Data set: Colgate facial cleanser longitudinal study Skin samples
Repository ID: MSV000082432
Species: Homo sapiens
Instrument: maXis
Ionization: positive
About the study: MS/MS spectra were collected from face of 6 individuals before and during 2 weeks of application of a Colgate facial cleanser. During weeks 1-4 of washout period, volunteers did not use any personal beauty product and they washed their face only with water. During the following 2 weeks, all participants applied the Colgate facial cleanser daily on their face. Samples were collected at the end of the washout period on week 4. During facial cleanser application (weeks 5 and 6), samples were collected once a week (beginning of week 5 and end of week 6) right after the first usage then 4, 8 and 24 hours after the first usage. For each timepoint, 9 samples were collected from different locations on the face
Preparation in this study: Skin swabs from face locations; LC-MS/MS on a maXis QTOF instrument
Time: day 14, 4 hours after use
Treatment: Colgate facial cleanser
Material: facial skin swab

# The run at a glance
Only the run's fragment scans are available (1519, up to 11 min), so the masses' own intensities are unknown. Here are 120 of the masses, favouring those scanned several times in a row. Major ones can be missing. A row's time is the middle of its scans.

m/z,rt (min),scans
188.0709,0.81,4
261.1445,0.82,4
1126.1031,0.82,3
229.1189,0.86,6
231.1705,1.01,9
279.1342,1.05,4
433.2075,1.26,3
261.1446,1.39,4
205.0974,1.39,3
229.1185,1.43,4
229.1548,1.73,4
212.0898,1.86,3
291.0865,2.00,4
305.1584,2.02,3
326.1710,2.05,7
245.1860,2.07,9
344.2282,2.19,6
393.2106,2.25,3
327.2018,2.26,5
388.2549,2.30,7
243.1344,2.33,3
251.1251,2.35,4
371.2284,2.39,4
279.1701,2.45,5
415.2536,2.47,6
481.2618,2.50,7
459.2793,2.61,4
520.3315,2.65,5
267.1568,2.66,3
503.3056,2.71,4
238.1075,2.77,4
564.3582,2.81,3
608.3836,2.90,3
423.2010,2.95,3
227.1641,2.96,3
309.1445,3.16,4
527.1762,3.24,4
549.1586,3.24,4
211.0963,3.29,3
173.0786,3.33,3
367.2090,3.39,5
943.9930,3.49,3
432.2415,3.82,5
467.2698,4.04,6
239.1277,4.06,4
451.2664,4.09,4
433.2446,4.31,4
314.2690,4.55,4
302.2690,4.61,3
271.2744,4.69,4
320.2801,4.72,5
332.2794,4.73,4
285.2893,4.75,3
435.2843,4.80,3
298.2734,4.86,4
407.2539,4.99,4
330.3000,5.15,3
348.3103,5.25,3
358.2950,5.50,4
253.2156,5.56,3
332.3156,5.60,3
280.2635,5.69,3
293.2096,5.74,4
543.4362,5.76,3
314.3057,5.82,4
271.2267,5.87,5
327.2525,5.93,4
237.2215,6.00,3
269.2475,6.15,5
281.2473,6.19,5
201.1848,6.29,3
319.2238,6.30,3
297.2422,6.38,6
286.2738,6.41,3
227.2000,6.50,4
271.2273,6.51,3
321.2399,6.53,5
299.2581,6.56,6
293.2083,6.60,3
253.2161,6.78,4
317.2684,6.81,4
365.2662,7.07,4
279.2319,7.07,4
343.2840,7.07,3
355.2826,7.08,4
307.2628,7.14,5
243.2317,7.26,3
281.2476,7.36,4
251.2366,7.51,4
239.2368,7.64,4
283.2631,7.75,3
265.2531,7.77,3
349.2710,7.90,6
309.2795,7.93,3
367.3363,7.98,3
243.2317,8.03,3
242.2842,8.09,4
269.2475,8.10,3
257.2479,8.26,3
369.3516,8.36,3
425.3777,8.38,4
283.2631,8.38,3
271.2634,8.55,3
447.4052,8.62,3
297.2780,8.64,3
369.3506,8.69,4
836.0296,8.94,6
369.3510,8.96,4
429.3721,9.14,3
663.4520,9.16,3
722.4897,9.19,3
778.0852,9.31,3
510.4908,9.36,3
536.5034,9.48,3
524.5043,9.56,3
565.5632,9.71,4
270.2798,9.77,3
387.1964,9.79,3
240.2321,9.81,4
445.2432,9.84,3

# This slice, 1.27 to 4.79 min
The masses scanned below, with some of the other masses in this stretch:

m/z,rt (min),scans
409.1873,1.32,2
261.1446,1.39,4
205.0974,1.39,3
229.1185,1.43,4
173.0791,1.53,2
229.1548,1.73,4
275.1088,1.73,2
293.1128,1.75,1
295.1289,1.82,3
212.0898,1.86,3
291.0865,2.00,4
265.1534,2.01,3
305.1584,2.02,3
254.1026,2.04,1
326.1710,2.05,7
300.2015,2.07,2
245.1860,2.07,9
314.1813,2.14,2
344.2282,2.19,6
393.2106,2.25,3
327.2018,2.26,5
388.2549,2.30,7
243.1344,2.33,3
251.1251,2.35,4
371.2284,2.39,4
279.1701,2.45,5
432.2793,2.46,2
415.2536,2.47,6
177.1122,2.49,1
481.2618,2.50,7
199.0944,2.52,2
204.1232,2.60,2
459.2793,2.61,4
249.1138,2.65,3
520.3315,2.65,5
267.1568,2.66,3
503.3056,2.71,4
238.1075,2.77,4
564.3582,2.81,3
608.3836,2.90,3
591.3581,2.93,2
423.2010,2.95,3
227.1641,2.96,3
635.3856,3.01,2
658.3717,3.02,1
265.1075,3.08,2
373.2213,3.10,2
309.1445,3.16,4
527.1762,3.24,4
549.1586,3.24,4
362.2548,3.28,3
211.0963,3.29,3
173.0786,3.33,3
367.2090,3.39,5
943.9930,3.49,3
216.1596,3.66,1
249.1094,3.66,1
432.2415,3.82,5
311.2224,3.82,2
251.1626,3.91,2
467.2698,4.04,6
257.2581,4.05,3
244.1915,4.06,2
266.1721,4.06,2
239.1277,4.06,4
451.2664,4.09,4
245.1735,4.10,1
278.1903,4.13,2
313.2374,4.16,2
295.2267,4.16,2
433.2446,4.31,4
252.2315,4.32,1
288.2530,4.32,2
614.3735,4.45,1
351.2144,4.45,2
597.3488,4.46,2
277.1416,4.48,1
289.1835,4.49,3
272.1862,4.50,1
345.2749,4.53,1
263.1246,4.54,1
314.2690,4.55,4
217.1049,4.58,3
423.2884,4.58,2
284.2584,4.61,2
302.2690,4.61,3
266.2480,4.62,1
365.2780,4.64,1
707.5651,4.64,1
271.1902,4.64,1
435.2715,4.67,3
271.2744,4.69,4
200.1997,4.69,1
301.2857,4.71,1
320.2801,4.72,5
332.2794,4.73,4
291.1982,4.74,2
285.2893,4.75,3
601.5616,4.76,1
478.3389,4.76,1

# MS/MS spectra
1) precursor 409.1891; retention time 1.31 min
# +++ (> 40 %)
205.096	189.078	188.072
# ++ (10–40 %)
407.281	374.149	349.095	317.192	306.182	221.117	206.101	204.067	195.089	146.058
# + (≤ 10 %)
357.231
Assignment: The ion is C22H25N4O4+. Class: Indoles and derivatives.
Assigned peaks:
  m/z 188.072 C11H10NO2+
  m/z 204.067 C11H10NO3+
  m/z 205.096 C11H13N2O2+
  m/z 221.117 C13H17O3+
  m/z 374.149 C22H20N3O3+

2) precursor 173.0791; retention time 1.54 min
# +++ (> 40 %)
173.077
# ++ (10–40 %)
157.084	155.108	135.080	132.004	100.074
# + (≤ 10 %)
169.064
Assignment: Tentative composition C6H14NaO4+. This scan alone may not settle the call.

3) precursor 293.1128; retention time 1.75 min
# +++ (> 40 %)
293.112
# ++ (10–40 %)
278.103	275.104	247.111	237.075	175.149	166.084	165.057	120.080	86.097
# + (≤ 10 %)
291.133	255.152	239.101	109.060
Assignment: Tentative composition C14H17N2O5+.
Assigned peaks:
  m/z 86.097 C5H12N+
  m/z 109.060 C2H9N2O3+
  m/z 120.080 C8H10N+
  m/z 237.075 C12H13O5+
  m/z 239.101 C11H15N2O4+
  m/z 275.104 C14H15N2O4+
  m/z 293.112 precursor

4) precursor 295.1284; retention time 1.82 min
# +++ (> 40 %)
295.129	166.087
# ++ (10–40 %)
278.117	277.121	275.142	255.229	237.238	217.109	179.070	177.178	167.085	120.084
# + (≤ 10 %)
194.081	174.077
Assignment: C14H19N2O5+; most likely C14H18N2O5 as [M+H]+. No structure assigned. Class: Carboxylic acids and derivatives.
Possible structures for C14H18N2O5 [M+H]+ (probability):
  0.16 Glutamylphenylalanine, NC(CCC(=O)NC(Cc1ccccc1)C(=O)O)C(=O)O
  0.06 4-amino-4-[(1-carboxy-2-phenylethyl)carbamoyl]butanoic acid, NC(CCC(=O)O)C(=O)NC(Cc1ccccc1)C(=O)O
  0.05 CC(=O)NC(CO)C(=O)NC(Cc1ccccc1)C(=O)O
  0.73 none of these
Assigned peaks:
  m/z 166.087 C9H12NO2+
  m/z 167.085 C13H11+
  m/z 174.077 C7H12NO4+
  m/z 179.070 C10H11O3+
  m/z 194.081 C10H12NO3+
  m/z 295.129 precursor

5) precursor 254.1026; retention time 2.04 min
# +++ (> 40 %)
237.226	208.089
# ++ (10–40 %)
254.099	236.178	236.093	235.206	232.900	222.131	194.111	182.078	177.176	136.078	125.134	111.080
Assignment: The ion is C12H16NO5+. This scan alone may not settle the call. Much of the strong signal is not assigned to this ion.

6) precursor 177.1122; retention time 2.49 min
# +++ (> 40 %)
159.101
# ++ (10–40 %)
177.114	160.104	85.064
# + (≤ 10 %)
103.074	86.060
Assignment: The ion is C8H17O4+. Class: Glycerolipids. Possibly formed in the source.
Assigned peaks:
  m/z 85.064 C5H9O+
  m/z 103.074 C5H11O2+
  m/z 159.101 C8H15O3+

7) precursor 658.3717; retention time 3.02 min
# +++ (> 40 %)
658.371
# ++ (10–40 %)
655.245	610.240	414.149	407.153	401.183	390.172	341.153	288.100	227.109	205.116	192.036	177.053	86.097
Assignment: Fragments with one fitting formula: 86.097 C5H12N+.

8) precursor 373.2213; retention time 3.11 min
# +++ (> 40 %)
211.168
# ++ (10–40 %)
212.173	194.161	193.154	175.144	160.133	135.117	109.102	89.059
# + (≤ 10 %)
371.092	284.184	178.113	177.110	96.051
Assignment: C19H33O7+; most likely C19H32O7 as [M+H]+. No structure assigned. Class: Fatty Acyls.
Assigned peaks:
  m/z 89.059 C4H9O2+
  m/z 109.102 C8H13+
  m/z 135.117 C10H15+
  m/z 177.110 C8H17O4+
  m/z 211.168 C13H23O2+

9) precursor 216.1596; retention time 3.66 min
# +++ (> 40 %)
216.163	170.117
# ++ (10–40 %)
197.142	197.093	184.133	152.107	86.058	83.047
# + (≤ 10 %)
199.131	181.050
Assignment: C11H22NO3+; most likely C11H21NO3 as [M+H]+. No structure assigned.
Possible structures for C11H21NO3 [M+H]+ (probability):
  0.13 Ethyl 3-(N-butylacetamido)propionate, CCCCN(CCC(=O)OCC)C(C)=O
  0.08 GABA-C7:0, CCCCCCC(=O)NCCCC(=O)O (in silico)
  0.03 6-(2-methylbutylamino)-6-oxohexanoic acid, CCC(C)CNC(=O)CCCCC(=O)O
  0.76 none of these
Assigned peaks:
  m/z 152.107 C9H14NO+
  m/z 170.117 C9H16NO2+
  m/z 184.133 C10H18NO2+
  m/z 199.131 C11H19O3+

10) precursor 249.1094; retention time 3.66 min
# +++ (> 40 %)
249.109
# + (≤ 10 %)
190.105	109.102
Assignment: The ion is C12H18NaO4+. Another ion of the same compound would help confirm this.
Assigned peaks:
  m/z 109.102 C8H13+
  m/z 249.109 precursor

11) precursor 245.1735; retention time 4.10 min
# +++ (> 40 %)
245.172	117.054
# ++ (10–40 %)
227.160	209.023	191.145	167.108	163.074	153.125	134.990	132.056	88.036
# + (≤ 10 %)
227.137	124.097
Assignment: Tentative composition C13H25O4+. This scan alone may not settle the call.

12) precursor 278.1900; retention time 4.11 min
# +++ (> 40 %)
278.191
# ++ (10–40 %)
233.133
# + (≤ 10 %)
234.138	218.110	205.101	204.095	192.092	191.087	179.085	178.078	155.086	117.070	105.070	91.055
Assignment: Amitriptyline, C20H23N, [M+H]+, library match (level 2). SMILES CN(C)CCC=C1c2ccccc2CCc2ccccc21. Belongs to Benzenoids > Dibenzocycloheptenes.
Assigned peaks:
  m/z 91.055 C7H7+ benzyl/tropylium
  m/z 105.070 C8H9+
  m/z 117.070 C9H9+
  m/z 155.086 C12H11+
  m/z 179.085 C14H11+
  m/z 191.087 C15H11+
  m/z 205.101 C16H13+ (piece *C=C1c2ccccc2CCc2ccccc21)
  m/z 233.133 C18H17+
  m/z 278.191 precursor

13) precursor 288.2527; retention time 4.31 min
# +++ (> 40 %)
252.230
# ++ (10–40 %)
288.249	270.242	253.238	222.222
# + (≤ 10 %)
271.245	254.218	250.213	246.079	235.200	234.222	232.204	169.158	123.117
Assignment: C16H34NO3+; most likely C16H33NO3 as [M+H]+. No structure assigned.
Assigned peaks:
  m/z 123.117 C9H15+
  m/z 169.158 C11H21O+
  m/z 222.222 C15H28N+
  m/z 234.222 C16H28N+
  m/z 252.230 C16H30NO+
  m/z 270.242 C16H32NO2+

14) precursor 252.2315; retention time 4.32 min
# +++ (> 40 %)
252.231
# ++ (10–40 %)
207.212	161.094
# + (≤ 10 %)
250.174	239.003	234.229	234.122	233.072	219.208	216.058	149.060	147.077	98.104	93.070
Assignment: Tentative composition C16H30NO+. Possibly formed in the source.

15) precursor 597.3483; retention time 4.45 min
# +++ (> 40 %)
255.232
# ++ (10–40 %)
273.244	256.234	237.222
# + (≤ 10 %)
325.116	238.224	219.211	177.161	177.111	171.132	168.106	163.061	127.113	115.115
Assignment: C28H53O13+; most likely C28H52O13 as [M+H]+. No structure assigned.
Assigned peaks:
  m/z 163.061 C6H11O5+
  m/z 219.211 C16H27+
  m/z 237.222 C16H29O+
  m/z 255.232 C16H31O2+
  m/z 273.244 C16H33O3+

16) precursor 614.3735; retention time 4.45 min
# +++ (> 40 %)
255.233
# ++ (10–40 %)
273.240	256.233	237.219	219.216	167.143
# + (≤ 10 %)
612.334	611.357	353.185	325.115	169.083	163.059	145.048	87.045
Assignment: Comes out with scan 15, and the two masses fit one molecule, C28H52O13, as [M+H]+ there and [M+NH4]+ here. So this ion is probably C28H56NO13+.
Possible structures for C28H52O13 [M+NH4]+ (probability):
  0.18 O=C(O)CCCCCCCCCCCCCCCOC1OC(CO)C(O)C(O)C1OC1OC(CO)C(O)C(O)C1O
  0.12 COC(=O)CCCCCCCCCCCCCCOC1OC(COC2OC(CO)C(O)C(O)C2O)C(O)C(O)C1O
  0.08 COC(=O)CCCCCCCCCCCCCCOC1OC(CO)C(OC2OC(CO)C(O)C(O)C2O)C(O)C1O
  0.05 O=C(O)CCCCCCCCCCCCCCCOC1OC(CO)C(OC2OC(CO)C(O)C(O)C2O)C(O)C1O
  0.04 CCCCCCCC(O)C(CCCCCC)C(=O)OCC1OC(OC2OC(CO)C(O)C(O)C2O)C(O)C(O)C1O
  0.53 none of these
Assigned peaks:
  m/z 87.045 C4H7O2+
  m/z 145.048 C6H9O4+
  m/z 163.059 C6H11O5+
  m/z 167.143 C11H19O+
  m/z 237.219 C16H29O+
  m/z 255.233 C16H31O2+
  m/z 273.240 C16H33O3+

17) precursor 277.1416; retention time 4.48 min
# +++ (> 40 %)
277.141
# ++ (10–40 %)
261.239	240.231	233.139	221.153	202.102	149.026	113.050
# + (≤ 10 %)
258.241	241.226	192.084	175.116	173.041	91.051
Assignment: Tentative composition C14H22NaO4+. This scan alone may not settle the call.

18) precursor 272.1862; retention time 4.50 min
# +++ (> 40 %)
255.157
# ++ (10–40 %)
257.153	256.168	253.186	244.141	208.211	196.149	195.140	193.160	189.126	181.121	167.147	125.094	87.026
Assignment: The ion is C14H26NO4+. This scan alone may not settle the call.

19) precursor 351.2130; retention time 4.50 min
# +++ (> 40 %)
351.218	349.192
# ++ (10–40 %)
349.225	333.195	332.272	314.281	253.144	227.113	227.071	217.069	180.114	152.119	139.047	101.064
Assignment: The ion is C20H31O5+. This scan alone may not settle the call.

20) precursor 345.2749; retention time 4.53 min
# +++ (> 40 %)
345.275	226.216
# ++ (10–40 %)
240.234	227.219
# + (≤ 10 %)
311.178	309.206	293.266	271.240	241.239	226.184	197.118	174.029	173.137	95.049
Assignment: Tentatively CCCCCCCCCCCC(=O)NCCN(CCO)CC(=O)O or a related isomer (C18H36N2O4, [M+H]+). This scan alone may not settle the call.
Assigned peaks:
  m/z 95.049 C6H7O+
  m/z 226.216 C14H28NO+
  m/z 240.234 C15H30NO+
  m/z 345.275 precursor

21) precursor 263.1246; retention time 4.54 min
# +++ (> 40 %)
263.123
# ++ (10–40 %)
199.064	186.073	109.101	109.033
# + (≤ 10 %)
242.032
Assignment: Tentative composition C13H20NaO4+. This scan alone may not settle the call.

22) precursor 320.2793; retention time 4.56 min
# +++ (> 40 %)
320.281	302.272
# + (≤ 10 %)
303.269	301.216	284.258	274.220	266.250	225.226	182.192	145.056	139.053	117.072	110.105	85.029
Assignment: Tentative composition C17H38NO4+. This scan alone may not settle the call.

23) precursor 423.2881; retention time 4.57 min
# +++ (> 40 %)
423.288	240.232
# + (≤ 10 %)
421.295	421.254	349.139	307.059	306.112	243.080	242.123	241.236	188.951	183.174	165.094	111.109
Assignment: Likely CCCCCCCCCCCC(=O)NCCC[N+](C)(C)CC(O)CS(=O)(=O)[O-] or a close isomer (C20H42N2O5S, [M+H]+). Class: Fatty Acyls.
Assigned peaks:
  m/z 240.232 C15H30NO+
  m/z 423.288 precursor

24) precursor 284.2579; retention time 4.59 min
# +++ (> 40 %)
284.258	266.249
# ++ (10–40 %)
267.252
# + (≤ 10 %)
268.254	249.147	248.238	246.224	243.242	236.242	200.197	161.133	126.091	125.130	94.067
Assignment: The ion is C17H34NO2+. This scan alone may not settle the call.
Assigned peaks:
  m/z 248.238 C17H30N+
  m/z 266.249 C17H32NO+
  m/z 284.258 precursor

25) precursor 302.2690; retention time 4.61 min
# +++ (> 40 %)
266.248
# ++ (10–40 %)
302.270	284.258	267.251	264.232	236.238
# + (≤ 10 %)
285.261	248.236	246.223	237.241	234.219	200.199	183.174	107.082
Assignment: The ion is C17H36NO3+.
Assigned peaks:
  m/z 183.174 C12H23O+
  m/z 236.238 C16H30N+
  m/z 248.236 C17H30N+
  m/z 266.248 C17H32NO+
  m/z 284.258 C17H34NO2+
  m/z 302.270 precursor

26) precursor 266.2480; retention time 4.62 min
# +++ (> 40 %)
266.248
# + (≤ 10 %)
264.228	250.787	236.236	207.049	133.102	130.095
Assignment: Tentative composition C17H32NO+.

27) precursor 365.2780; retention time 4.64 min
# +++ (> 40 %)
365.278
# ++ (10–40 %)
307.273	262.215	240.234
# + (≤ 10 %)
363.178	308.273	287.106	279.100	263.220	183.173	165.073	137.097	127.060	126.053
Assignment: Likely Lauramidopropyl betaine, CCCCCCCCCCCC(=O)NCCC[N+](C)(C)CC(=O)[O-] or a close isomer (C19H38N2O3, [M+Na]+). Class: Carboxylic acids and derivatives.
Assigned peaks:
  m/z 126.053 C4H9NNaO2+
  m/z 137.097 C9H13O+
  m/z 183.173 C12H23O+
  m/z 365.278 precursor

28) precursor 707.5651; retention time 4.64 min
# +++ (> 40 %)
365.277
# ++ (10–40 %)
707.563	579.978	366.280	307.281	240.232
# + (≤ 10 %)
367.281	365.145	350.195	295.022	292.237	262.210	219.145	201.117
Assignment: Elutes with scan 27, and the two masses fit one molecule, C19H38N2O3, as [M+Na]+ there and [2M+Na]+ here. So this ion is probably C38H76N4NaO6+.
Assigned peaks:
  m/z 240.232 C15H30NO+
  m/z 262.210 C12H28N3O3+
  m/z 307.281 C16H36N4Na+
  m/z 707.563 precursor

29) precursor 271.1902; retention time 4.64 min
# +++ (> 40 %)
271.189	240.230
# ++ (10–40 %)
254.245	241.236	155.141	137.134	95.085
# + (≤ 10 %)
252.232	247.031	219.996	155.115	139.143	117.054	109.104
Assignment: Tentative composition C15H27O4+. This scan alone may not settle the call.

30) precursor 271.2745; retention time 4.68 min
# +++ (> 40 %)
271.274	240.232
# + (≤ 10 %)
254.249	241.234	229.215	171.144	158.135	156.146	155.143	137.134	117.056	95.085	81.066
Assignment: C16H35N2O+; most likely C16H34N2O as [M+H]+. No structure assigned.
Assigned peaks:
  m/z 155.143 C10H19O+
  m/z 240.232 C15H30NO+
  m/z 254.249 C16H32NO+
  m/z 271.274 precursor

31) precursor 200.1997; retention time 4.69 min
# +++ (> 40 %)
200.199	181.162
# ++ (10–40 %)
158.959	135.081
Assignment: Tentative composition C12H26NO+.

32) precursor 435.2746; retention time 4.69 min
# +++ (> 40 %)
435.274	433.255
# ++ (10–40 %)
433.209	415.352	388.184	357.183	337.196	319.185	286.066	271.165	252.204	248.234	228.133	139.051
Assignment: Tentative composition C25H39O6+. This scan alone may not settle the call. Much of the strong signal is not assigned to this ion.

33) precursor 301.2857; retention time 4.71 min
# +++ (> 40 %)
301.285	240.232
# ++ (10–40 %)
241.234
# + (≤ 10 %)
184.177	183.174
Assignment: Likely lauramidopropyl dimethylamine oxide, CCCCCCCCCCCC(=O)NCCC[N+](C)(C)[O-] or a close isomer (C17H36N2O2, [M+H]+). Class: Fatty Acyls.
Assigned peaks:
  m/z 240.232 C15H30NO+
  m/z 301.285 precursor

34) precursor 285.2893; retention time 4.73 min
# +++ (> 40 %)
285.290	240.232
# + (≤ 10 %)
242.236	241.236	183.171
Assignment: Likely N-[3-(Dimethylamino)propyl]dodecanamide, CCCCCCCCCCCC(=O)NCCCN(C)C or a close isomer (C17H36N2O, [M+H]+). Class: Fatty Acyls.
Assigned peaks:
  m/z 240.232 C15H30NO+
  m/z 285.290 precursor

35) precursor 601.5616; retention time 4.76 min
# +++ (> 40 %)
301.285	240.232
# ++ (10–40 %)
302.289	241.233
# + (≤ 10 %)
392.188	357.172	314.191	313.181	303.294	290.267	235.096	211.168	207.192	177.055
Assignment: Comes out with scan 33, and the two masses fit one molecule, C17H36N2O2, as [M+H]+ there and [2M+H]+ here. That would make the ion C34H73N4O4+.
Assigned peaks:
  m/z 240.232 C15H30NO+
  m/z 301.285 C17H37N2O2+

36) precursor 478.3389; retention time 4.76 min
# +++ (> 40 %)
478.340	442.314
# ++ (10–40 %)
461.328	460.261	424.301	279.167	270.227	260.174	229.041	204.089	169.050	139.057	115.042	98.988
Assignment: Unknown.

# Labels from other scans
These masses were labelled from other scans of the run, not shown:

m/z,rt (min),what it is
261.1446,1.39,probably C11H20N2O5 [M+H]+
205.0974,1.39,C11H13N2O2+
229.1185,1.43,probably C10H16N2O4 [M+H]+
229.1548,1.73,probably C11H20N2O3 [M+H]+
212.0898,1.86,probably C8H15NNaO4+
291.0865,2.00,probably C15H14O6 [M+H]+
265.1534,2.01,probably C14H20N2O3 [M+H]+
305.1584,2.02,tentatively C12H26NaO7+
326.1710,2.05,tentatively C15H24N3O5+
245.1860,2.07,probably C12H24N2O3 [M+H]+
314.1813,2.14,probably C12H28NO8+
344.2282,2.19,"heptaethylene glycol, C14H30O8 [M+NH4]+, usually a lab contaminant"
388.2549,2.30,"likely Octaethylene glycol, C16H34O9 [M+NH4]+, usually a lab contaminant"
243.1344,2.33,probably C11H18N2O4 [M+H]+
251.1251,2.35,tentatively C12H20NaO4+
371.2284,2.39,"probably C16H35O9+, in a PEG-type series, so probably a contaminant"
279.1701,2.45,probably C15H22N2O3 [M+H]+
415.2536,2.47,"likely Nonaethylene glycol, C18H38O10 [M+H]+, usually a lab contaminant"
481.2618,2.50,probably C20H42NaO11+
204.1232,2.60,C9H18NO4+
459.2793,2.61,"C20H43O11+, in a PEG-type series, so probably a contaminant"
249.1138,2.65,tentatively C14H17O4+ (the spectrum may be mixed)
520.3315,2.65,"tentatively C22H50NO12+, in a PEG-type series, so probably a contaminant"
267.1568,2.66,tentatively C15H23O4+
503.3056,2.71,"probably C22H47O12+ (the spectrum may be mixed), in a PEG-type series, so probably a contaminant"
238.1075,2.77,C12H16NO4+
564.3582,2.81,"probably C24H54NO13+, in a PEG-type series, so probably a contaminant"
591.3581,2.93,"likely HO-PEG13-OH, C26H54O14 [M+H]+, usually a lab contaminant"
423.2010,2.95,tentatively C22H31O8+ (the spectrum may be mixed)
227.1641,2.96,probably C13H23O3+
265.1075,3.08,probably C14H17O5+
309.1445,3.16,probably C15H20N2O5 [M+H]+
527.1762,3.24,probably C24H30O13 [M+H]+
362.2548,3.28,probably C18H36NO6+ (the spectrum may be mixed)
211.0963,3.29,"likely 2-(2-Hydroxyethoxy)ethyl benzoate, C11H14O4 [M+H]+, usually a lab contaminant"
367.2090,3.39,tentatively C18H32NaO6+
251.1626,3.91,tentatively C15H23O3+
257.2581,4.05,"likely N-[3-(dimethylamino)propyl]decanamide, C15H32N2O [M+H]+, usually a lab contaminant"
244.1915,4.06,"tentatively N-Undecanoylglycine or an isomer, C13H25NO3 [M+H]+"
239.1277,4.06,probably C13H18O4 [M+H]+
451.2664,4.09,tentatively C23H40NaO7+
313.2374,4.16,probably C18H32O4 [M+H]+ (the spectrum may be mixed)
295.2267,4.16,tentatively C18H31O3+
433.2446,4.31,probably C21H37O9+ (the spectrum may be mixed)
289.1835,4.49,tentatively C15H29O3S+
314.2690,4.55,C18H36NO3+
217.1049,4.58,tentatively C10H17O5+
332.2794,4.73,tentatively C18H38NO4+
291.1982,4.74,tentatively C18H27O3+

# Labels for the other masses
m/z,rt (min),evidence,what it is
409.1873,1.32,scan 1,C22H25N4O4+
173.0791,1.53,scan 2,tentatively C6H14NaO4+
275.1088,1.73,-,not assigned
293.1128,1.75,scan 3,tentatively C14H17N2O5+
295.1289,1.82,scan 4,probably C14H18N2O5 [M+H]+
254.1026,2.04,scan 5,probably C12H16NO5+ (the spectrum may be mixed)
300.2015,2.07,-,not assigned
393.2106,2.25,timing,"probably [M+Na]+ of the molecule that gives 388.2549 (likely Octaethylene glycol), usually a lab contaminant"
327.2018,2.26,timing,"probably [M+H]+ of the molecule that gives 344.2282 (heptaethylene glycol), usually a lab contaminant"
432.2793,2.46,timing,"probably [M+NH4]+ of the molecule that gives 415.2536 (likely Nonaethylene glycol), usually a lab contaminant"
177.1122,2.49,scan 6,C8H17O4+
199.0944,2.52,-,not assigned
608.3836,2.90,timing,"probably [M+NH4]+ of the molecule that gives 591.3581 (likely HO-PEG13-OH), usually a lab contaminant"
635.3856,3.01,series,"probably an ethoxylated polymer, in a series with steps of C2H4O"
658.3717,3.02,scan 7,not assigned
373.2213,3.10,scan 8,probably C19H32O7 [M+H]+
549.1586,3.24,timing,probably [M+Na]+ of the molecule that gives 527.1762 (C24H30O13)
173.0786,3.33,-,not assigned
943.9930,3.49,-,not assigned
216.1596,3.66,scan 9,probably C11H21NO3 [M+H]+
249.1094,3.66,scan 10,probably C12H18NaO4+
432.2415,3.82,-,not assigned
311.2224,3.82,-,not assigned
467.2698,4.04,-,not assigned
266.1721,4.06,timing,probably [M+Na]+ of the molecule that gives 244.1915 (tentatively N-Undecanoylglycine or an isomer)
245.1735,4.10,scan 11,tentatively C13H25O4+
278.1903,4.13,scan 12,"putatively Amitriptyline, C20H23N [M+H]+"
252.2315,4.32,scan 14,tentatively C16H30NO+
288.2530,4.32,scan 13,probably C16H33NO3 [M+H]+
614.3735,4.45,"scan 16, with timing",probably [M+NH4]+ of the molecule that gives 597.3488 (C28H52O13)
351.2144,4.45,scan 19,probably C20H31O5+
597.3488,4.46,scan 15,probably C28H52O13 [M+H]+
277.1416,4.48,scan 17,tentatively C14H22NaO4+
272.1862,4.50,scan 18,probably C14H26NO4+
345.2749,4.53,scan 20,"tentatively CCCCCCCCCCCC(=O)NCCN(CCO)CC(=O)O or an isomer, C18H36N2O4 [M+H]+, usually a lab contaminant"
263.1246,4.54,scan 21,tentatively C13H20NaO4+
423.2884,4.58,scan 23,"likely CCCCCCCCCCCC(=O)NCCC[N+](C)(C)CC(O)CS(=O)(=O)[O-] or an isomer, C20H42N2O5S [M+H]+, usually a lab contaminant"
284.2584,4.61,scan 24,probably C17H34NO2+
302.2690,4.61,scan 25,C17H36NO3+
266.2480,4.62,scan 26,tentatively C17H32NO+
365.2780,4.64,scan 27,"likely Lauramidopropyl betaine or an isomer, C19H38N2O3 [M+Na]+, usually a lab contaminant"
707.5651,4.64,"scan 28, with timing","probably [2M+Na]+ of the molecule that gives 365.2780 (likely Lauramidopropyl betaine or an isomer), usually a lab contaminant"
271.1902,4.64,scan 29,tentatively C15H27O4+
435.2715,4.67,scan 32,tentatively C25H39O6+ (the spectrum may be mixed)
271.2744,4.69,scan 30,probably C16H34N2O [M+H]+
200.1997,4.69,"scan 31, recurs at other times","tentatively C12H26NO+ (perhaps background, or a peak's tail)"
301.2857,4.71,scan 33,"likely lauramidopropyl dimethylamine oxide or an isomer, C17H36N2O2 [M+H]+, usually a lab contaminant"
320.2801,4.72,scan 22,tentatively C17H38NO4+
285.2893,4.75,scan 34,"likely N-[3-(Dimethylamino)propyl]dodecanamide or an isomer, C17H36N2O [M+H]+, usually a lab contaminant"
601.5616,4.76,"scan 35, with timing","probably [2M+H]+ of the molecule that gives 301.2857 (likely lauramidopropyl dimethylamine oxide or an isomer), usually a lab contaminant"
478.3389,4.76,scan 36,not assigned

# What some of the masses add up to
- At 2.19 min, 2 masses probably come from one molecule, heptaethylene glycol (C14H30O8), usually a lab contaminant: 344.2282 [M+NH4]+ and 327.2018 [M+H]+.
- At 2.30 min, 2 masses probably come from one molecule, likely Octaethylene glycol (C16H34O9), usually a lab contaminant: 388.2549 [M+NH4]+ and 393.2106 [M+Na]+.
- At 2.47 min, 2 masses probably come from one molecule, likely Nonaethylene glycol (C18H38O10), usually a lab contaminant: 415.2536 [M+H]+ and 432.2793 [M+NH4]+.
- At 2.93 min, 2 masses probably come from one molecule, likely HO-PEG13-OH (C26H54O14), usually a lab contaminant: 591.3581 [M+H]+ and 608.3836 [M+NH4]+.
- At 3.24 min, 2 masses probably come from one molecule, C24H30O13: 527.1762 [M+H]+ and 549.1586 [M+Na]+.
- At 4.06 min, 2 masses probably come from one molecule, tentatively N-Undecanoylglycine or an isomer (C13H25NO3): 244.1915 [M+H]+ and 266.1721 [M+Na]+.
- At 4.46 min, 2 masses probably come from one molecule, C28H52O13: 597.3488 [M+H]+ and 614.3735 [M+NH4]+.
- At 4.64 min, 2 masses probably come from one molecule, likely Lauramidopropyl betaine or an isomer (C19H38N2O3), usually a lab contaminant: 365.2780 [M+Na]+ and 707.5651 [2M+Na]+.
- At 4.71 min, 2 masses probably come from one molecule, likely lauramidopropyl dimethylamine oxide or an isomer (C17H36N2O2), usually a lab contaminant: 301.2857 [M+H]+ and 601.5616 [2M+H]+.